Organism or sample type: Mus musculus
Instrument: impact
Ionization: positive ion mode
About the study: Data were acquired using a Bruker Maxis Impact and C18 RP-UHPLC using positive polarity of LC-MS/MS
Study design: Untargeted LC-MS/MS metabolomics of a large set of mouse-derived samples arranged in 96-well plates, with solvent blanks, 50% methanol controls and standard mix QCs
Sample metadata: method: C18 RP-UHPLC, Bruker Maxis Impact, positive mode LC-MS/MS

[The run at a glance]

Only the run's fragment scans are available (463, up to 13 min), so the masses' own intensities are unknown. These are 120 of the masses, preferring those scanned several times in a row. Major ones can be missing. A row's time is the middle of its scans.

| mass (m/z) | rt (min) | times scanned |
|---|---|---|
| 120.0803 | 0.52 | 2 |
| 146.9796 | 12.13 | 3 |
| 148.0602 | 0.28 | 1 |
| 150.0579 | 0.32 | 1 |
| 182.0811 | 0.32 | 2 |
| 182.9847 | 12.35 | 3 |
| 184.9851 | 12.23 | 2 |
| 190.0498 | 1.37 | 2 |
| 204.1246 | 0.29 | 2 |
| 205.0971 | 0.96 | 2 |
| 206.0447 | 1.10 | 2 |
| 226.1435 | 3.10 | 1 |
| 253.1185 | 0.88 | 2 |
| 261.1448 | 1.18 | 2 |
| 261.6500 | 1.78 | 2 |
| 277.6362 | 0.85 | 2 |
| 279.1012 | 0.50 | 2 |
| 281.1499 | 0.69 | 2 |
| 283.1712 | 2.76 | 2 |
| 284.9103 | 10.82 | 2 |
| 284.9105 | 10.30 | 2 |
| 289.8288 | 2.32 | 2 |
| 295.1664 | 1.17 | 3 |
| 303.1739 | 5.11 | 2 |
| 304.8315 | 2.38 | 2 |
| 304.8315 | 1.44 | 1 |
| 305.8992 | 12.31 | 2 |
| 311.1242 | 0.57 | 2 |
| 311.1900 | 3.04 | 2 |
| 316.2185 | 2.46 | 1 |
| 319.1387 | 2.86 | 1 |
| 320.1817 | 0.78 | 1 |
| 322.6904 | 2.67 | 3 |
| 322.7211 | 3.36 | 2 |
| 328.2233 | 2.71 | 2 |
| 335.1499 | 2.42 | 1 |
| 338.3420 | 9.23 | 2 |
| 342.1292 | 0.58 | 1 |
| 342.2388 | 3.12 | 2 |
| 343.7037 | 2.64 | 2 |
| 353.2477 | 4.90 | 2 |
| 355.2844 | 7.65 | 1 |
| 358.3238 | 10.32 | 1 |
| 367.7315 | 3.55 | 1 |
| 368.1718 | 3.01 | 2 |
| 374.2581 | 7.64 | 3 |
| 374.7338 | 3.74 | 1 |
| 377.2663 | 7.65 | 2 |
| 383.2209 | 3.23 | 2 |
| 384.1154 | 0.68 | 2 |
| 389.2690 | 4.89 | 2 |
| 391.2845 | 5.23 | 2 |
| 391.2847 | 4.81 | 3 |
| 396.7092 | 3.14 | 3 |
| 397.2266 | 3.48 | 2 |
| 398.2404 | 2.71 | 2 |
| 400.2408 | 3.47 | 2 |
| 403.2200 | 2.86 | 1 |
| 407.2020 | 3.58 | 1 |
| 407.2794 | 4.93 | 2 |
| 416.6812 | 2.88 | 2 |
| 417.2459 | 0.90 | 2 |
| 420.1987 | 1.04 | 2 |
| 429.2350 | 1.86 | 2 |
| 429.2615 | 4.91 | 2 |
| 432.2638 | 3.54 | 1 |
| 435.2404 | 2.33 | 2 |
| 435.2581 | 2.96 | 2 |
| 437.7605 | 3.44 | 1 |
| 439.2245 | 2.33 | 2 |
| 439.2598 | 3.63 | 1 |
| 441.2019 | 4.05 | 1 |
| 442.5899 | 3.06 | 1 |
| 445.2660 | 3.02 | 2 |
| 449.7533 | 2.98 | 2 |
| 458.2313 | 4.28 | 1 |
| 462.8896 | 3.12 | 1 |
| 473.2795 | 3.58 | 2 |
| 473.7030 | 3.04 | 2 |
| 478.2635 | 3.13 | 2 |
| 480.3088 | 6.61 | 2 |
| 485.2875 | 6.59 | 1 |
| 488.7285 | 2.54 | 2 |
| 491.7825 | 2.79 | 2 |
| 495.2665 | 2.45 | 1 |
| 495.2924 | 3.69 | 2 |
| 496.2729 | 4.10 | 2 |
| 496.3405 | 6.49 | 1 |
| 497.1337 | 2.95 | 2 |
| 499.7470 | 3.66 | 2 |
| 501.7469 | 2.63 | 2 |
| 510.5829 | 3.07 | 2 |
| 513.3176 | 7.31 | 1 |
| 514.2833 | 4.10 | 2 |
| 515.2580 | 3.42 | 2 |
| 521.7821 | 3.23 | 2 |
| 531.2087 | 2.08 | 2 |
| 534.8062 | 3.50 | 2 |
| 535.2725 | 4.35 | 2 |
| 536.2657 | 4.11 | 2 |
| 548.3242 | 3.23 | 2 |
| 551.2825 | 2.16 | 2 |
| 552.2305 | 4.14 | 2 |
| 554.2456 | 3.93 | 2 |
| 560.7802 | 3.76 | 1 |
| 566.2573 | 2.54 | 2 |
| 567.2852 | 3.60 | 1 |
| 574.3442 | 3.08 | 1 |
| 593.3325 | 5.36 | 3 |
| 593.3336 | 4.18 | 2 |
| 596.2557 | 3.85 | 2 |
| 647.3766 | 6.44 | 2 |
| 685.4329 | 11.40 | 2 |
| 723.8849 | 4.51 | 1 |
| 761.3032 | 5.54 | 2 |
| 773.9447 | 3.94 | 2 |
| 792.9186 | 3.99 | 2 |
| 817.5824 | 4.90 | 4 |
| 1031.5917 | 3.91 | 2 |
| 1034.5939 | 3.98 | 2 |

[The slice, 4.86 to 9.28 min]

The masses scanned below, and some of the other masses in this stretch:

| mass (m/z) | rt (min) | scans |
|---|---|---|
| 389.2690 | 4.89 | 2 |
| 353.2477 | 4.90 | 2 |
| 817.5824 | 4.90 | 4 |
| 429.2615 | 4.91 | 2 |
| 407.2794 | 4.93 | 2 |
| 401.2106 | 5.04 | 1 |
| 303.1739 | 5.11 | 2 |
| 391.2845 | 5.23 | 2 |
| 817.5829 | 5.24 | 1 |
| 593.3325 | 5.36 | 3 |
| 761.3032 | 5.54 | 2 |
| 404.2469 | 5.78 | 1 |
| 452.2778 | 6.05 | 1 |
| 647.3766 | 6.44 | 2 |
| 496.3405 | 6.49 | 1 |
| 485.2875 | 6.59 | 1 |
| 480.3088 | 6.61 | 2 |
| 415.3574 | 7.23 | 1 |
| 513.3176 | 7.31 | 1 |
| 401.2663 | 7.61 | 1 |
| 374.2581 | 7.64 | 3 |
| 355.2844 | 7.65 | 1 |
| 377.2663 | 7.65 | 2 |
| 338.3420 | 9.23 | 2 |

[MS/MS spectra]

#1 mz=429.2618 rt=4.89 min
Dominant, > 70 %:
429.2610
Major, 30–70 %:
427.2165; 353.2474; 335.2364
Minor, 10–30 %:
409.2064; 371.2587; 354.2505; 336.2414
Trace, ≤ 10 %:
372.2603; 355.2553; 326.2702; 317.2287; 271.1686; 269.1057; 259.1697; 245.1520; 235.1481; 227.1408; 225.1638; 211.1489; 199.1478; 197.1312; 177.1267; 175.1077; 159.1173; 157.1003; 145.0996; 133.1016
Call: [M+Na]+ of C24H38O5; best candidate, uncertain: 7-Ketodeoxycholic acid, CC(CCC(=O)O)C1CCC2C3C(=O)CC4CC(O)CCC4(C)C3CC(O)C12C. Likely class: Steroids and steroid derivatives.
Peak assignments: m/z 429.2610 precursor; m/z 353.2474 C24H33O2+; m/z 335.2364 C24H31O+; m/z 271.1686 C18H23O2+; m/z 245.1520 C16H21O2+; m/z 235.1481 C18H19+; m/z 227.1408 C14H20NaO+; m/z 225.1638 C17H21+; m/z 199.1478 C15H19+; m/z 197.1312 C15H17+; m/z 177.1267 C12H17O+; m/z 159.1173 C12H15+; m/z 157.1003 C12H13+; m/z 133.1016 C10H13+
Ranked candidates for C24H38O5 [M+Na]+: 7-Ketodeoxycholic acid, CC(CCC(=O)O)C1CCC2C3C(=O)CC4CC(O)CCC4(C)C3CC(O)C12C: 55%; CC(CCC(=O)O)C1CCC2C3C(=O)C(O)C4CC(O)CCC4(C)C3CCC12C: 7%; CC(CCC(=O)O)C1CCC2C3C(=O)CC4CC(O)CCC4(C)C3C(O)CC12C: 6%; none of these: 32%

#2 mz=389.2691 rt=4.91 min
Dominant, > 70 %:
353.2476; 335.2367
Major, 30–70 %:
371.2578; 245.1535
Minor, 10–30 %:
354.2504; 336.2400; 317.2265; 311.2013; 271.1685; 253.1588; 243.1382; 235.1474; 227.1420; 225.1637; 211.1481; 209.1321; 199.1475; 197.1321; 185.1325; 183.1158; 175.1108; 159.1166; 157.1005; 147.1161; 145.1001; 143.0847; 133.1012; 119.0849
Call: Composition C24H37O4+; not identified further. Likely class: Steroids and steroid derivatives.
Peak assignments: m/z 371.2578 C24H35O3+ loss of H2O; m/z 353.2476 C24H33O2+ loss of 2 H2O; m/z 335.2367 C24H31O+ loss of 3 H2O; m/z 317.2265 C24H29+; m/z 271.1685 C18H23O2+; m/z 245.1535 C16H21O2+; m/z 243.1382 C16H19O2+; m/z 227.1420 C16H19O+; m/z 225.1637 C17H21+; m/z 211.1481 C16H19+; m/z 209.1321 C16H17+; m/z 199.1475 C15H19+; m/z 197.1321 C15H17+; m/z 185.1325 C14H17+; m/z 183.1158 C14H15+; m/z 175.1108 C12H15O+; m/z 159.1166 C12H15+; m/z 157.1005 C12H13+; m/z 147.1161 C11H15+; m/z 145.1001 C11H13+; m/z 143.0847 C11H11+; m/z 133.1012 C10H13+; m/z 119.0849 C9H11+

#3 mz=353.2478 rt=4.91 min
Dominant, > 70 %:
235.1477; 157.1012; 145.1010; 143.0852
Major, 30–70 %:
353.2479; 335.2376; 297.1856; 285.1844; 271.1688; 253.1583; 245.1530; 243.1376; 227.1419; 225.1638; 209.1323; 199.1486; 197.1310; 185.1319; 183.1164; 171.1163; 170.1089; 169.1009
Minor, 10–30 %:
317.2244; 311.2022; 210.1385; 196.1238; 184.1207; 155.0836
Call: Composition C24H33O2+; not identified further. Likely class: Steroids and steroid derivatives. May be an in-source fragment.
Peak assignments: m/z 353.2479 precursor; m/z 317.2244 C24H29+ loss of 2 H2O; m/z 285.1844 C19H25O2+ loss of C5H8; m/z 271.1688 C18H23O2+ loss of C6H10; m/z 253.1583 C18H21O+; m/z 245.1530 C16H21O2+; m/z 243.1376 C16H19O2+; m/z 235.1477 C18H19+; m/z 227.1419 C16H19O+; m/z 225.1638 C17H21+; m/z 209.1323 C16H17+; m/z 197.1310 C15H17+; m/z 196.1238 C15H16+•; m/z 185.1319 C14H17+; m/z 183.1164 C14H15+; m/z 171.1163 C13H15+; m/z 170.1089 C13H14+•; m/z 169.1009 C13H13+; m/z 157.1012 C12H13+; m/z 145.1010 C11H13+; m/z 143.0852 C11H11+

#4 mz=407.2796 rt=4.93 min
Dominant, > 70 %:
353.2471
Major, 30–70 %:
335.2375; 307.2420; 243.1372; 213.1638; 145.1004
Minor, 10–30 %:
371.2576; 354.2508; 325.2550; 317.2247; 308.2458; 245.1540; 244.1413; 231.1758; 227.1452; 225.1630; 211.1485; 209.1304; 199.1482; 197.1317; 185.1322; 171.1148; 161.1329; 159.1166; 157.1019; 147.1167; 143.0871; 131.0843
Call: Appears at about the same time as scan 1, and the two masses fit one molecule, C24H38O5, as [M+Na]+ there and [M+H]+ here. Going by this scan only: 3-alpha-7-beta-12-keto, C24H38O5, [M+H]+, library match (level 2). SMILES CC(CCC(=O)O)C1CCC2C3C(O)CC4CC(O)CCC4(C)C3CC(=O)C12C. (Lipids and lipid-like molecules / Steroids and steroid derivatives).
Peak assignments: m/z 371.2576 C24H35O3+ loss of 2 H2O; m/z 353.2471 C24H33O2+ loss of 3 H2O; m/z 317.2247 C24H29+; m/z 307.2420 C23H31+; m/z 213.1638 C16H21+; m/z 199.1482 C15H19+; m/z 197.1317 C15H17+; m/z 185.1322 C14H17+; m/z 161.1329 C12H17+; m/z 159.1166 C12H15+; m/z 147.1167 C11H15+; m/z 145.1004 C11H13+; m/z 131.0843 C10H11+

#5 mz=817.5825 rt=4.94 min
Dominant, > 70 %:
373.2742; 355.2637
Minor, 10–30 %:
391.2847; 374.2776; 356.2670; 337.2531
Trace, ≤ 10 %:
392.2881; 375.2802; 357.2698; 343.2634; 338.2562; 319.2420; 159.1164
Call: Composition C48H81O10+; not identified further. Likely class: Steroids and steroid derivatives.
Peak assignments: m/z 391.2847 C24H39O4+; m/z 373.2742 C24H37O3+; m/z 355.2637 C24H35O2+; m/z 337.2531 C24H33O+; m/z 159.1164 C12H15+

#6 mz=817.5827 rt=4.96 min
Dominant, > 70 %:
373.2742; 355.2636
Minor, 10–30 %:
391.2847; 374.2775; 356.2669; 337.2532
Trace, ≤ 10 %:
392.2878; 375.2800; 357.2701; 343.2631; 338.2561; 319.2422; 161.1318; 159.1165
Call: Composition C48H81O10+; not identified further. Likely class: Steroids and steroid derivatives.
Peak assignments: m/z 391.2847 C24H39O4+; m/z 373.2742 C24H37O3+; m/z 355.2636 C24H35O2+; m/z 159.1165 C12H15+

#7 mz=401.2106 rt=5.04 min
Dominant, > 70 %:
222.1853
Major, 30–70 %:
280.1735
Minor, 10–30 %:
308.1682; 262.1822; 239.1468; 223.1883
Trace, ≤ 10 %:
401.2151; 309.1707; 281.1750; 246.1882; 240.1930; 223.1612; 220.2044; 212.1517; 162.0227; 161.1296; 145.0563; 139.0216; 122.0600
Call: Ion C19H33N2O5S+, likely [M+H]+ of C19H32N2O5S; structure open. Likely class: Carboxylic acids and derivatives. A better scan would help confirm this.
Peak assignments: m/z 308.1682 C17H26NO2S+ loss of C2H7NO3; m/z 262.1822 C13H28NO2S+; m/z 246.1882 C13H28NOS+; m/z 222.1853 C14H24NO+; m/z 220.2044 C15H26N+; m/z 139.0216 C7H7OS+; m/z 122.0600 C7H8NO+

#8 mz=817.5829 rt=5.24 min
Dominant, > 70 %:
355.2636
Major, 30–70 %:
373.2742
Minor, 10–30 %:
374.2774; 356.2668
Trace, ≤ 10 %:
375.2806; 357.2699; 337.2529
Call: Composition C48H81O10+; not identified further. Likely class: Steroids and steroid derivatives.
Peak assignments: m/z 373.2742 C24H37O3+; m/z 355.2636 C24H35O2+; m/z 337.2529 C24H33O+

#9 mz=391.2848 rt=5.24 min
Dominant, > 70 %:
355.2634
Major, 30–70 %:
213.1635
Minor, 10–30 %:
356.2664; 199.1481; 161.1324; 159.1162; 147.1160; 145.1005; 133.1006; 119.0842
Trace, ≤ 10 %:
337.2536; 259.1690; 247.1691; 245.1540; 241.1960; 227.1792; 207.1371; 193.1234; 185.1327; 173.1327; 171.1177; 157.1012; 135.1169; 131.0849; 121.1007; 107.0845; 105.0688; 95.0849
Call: C24H40O5, seen as [M+H-H2O]+. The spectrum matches cholic acid, CC(CCC(=O)O)C1CCC2C3C(O)CC4CC(O)CCC4(C)C3CC(O)C12C (MSI level 2). (Lipids and lipid-like molecules / Steroids and steroid derivatives).
Peak assignments: m/z 355.2634 C24H35O2+ loss of 2 H2O; m/z 259.1690 C17H23O2+; m/z 247.1691 C16H23O2+; m/z 245.1540 C16H21O2+; m/z 227.1792 C17H23+; m/z 213.1635 C16H21+; m/z 207.1371 C13H19O2+; m/z 199.1481 C15H19+; m/z 185.1327 C14H17+; m/z 173.1327 C13H17+; m/z 161.1324 C12H17+; m/z 159.1162 C12H15+; m/z 157.1012 C12H13+; m/z 147.1160 C11H15+; m/z 145.1005 C11H13+; m/z 135.1169 C10H15+; m/z 133.1006 C10H13+; m/z 131.0849 C10H11+; m/z 121.1007 C9H13+; m/z 119.0842 C9H11+; m/z 107.0845 C8H11+; m/z 105.0688 C8H9+; m/z 95.0849 C7H11+

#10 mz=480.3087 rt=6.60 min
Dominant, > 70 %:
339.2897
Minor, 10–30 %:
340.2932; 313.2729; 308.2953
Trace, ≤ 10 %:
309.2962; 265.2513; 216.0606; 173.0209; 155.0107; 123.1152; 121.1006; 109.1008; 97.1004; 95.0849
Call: Fragments are those of a lysophosphatidylethanolamine. Mass fits LPE 18:1, C23H46NO7P, as [M+H]+.
Peak assignments: m/z 339.2897 C21H39O3+; m/z 313.2729 C19H37O3+; m/z 265.2513 C18H33O+; m/z 155.0107 C3H8O5P+

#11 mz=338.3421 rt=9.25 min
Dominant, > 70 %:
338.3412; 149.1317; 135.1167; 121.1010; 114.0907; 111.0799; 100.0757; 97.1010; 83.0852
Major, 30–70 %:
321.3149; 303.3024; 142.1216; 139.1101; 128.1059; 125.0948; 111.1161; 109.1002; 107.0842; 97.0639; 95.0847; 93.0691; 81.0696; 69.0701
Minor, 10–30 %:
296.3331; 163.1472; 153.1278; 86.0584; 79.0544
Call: Composition C22H44NO+; not identified further. Likely class: Fatty Acyls.
Peak assignments: m/z 338.3412 precursor; m/z 321.3149 C22H41O+ loss of NH3; m/z 303.3024 C22H39+ loss of H2O + NH3; m/z 163.1472 C12H19+; m/z 153.1278 C10H17O+; m/z 149.1317 C11H17+; m/z 142.1216 C8H16NO+; m/z 135.1167 C10H15+; m/z 128.1059 C7H14NO+; m/z 125.0948 C8H13O+; m/z 121.1010 C9H13+; m/z 114.0907 C6H12NO+; m/z 111.1161 C8H15+; m/z 111.0799 C7H11O+; m/z 109.1002 C8H13+; m/z 100.0757 C5H10NO+; m/z 97.1010 C7H13+; m/z 97.0639 C6H9O+; m/z 95.0847 C7H11+; m/z 93.0691 C7H9+; m/z 83.0852 C6H11+; m/z 81.0696 C6H9+; m/z 79.0544 C6H7+; m/z 69.0701 C5H9+

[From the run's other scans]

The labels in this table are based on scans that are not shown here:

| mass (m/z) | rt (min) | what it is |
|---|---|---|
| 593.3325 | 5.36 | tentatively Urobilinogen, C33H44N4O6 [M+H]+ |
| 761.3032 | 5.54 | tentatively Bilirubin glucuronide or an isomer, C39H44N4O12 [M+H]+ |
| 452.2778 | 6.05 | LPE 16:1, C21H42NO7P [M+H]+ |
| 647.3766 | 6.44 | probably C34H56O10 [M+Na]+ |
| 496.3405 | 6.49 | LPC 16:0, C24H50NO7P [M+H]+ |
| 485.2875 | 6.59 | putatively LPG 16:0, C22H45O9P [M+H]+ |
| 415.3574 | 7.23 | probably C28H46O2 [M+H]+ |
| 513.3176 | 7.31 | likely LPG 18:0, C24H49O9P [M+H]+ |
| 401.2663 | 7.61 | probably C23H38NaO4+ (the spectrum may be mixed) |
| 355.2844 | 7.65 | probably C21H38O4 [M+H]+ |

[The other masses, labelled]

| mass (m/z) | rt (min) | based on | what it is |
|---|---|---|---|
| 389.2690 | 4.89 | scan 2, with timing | probably [M+H-H2O]+ of the molecule that gives 407.2794 (putatively 3-alpha-7-beta-12-keto) |
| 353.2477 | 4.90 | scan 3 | C24H33O2+ |
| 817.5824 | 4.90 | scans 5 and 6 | C48H81O10+ |
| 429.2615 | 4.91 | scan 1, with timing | tentatively 7-Ketodeoxycholic acid, C24H38O5 [M+Na]+, though it may just be [M+Na]+ of the molecule that gives 407.2794 (putatively 3-alpha-7-beta-12-keto) |
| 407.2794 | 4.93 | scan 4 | putatively 3-alpha-7-beta-12-keto, C24H38O5 [M+H]+ |
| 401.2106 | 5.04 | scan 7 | probably C19H32N2O5S [M+H]+ |
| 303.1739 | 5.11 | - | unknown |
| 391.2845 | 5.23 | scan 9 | putatively cholic acid, C24H40O5 [M+H-H2O]+ |
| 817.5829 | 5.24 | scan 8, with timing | probably [2M+H]+ of the molecule that gives 391.2845 (putatively cholic acid) |
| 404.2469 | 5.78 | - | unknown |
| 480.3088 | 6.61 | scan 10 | LPE 18:1, C23H46NO7P [M+H]+ |
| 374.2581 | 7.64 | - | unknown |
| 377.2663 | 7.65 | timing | probably [M+Na]+ of the molecule that gives 355.2844 (C21H38O4) |
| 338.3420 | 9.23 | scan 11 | C22H44NO+ |

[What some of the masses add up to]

- At 4.93 min, 2 masses probably come from one molecule, putatively 3-alpha-7-beta-12-keto (C24H38O5): 407.2794 [M+H]+ and 389.2690 [M+H-H2O]+.
- At 5.23 min, 2 masses probably come from one molecule, putatively cholic acid (C24H40O5): 391.2845 [M+H-H2O]+ and 817.5829 [2M+H]+.
- At 7.65 min, 2 masses probably come from one molecule, C21H38O4: 355.2844 [M+H]+ and 377.2663 [M+Na]+.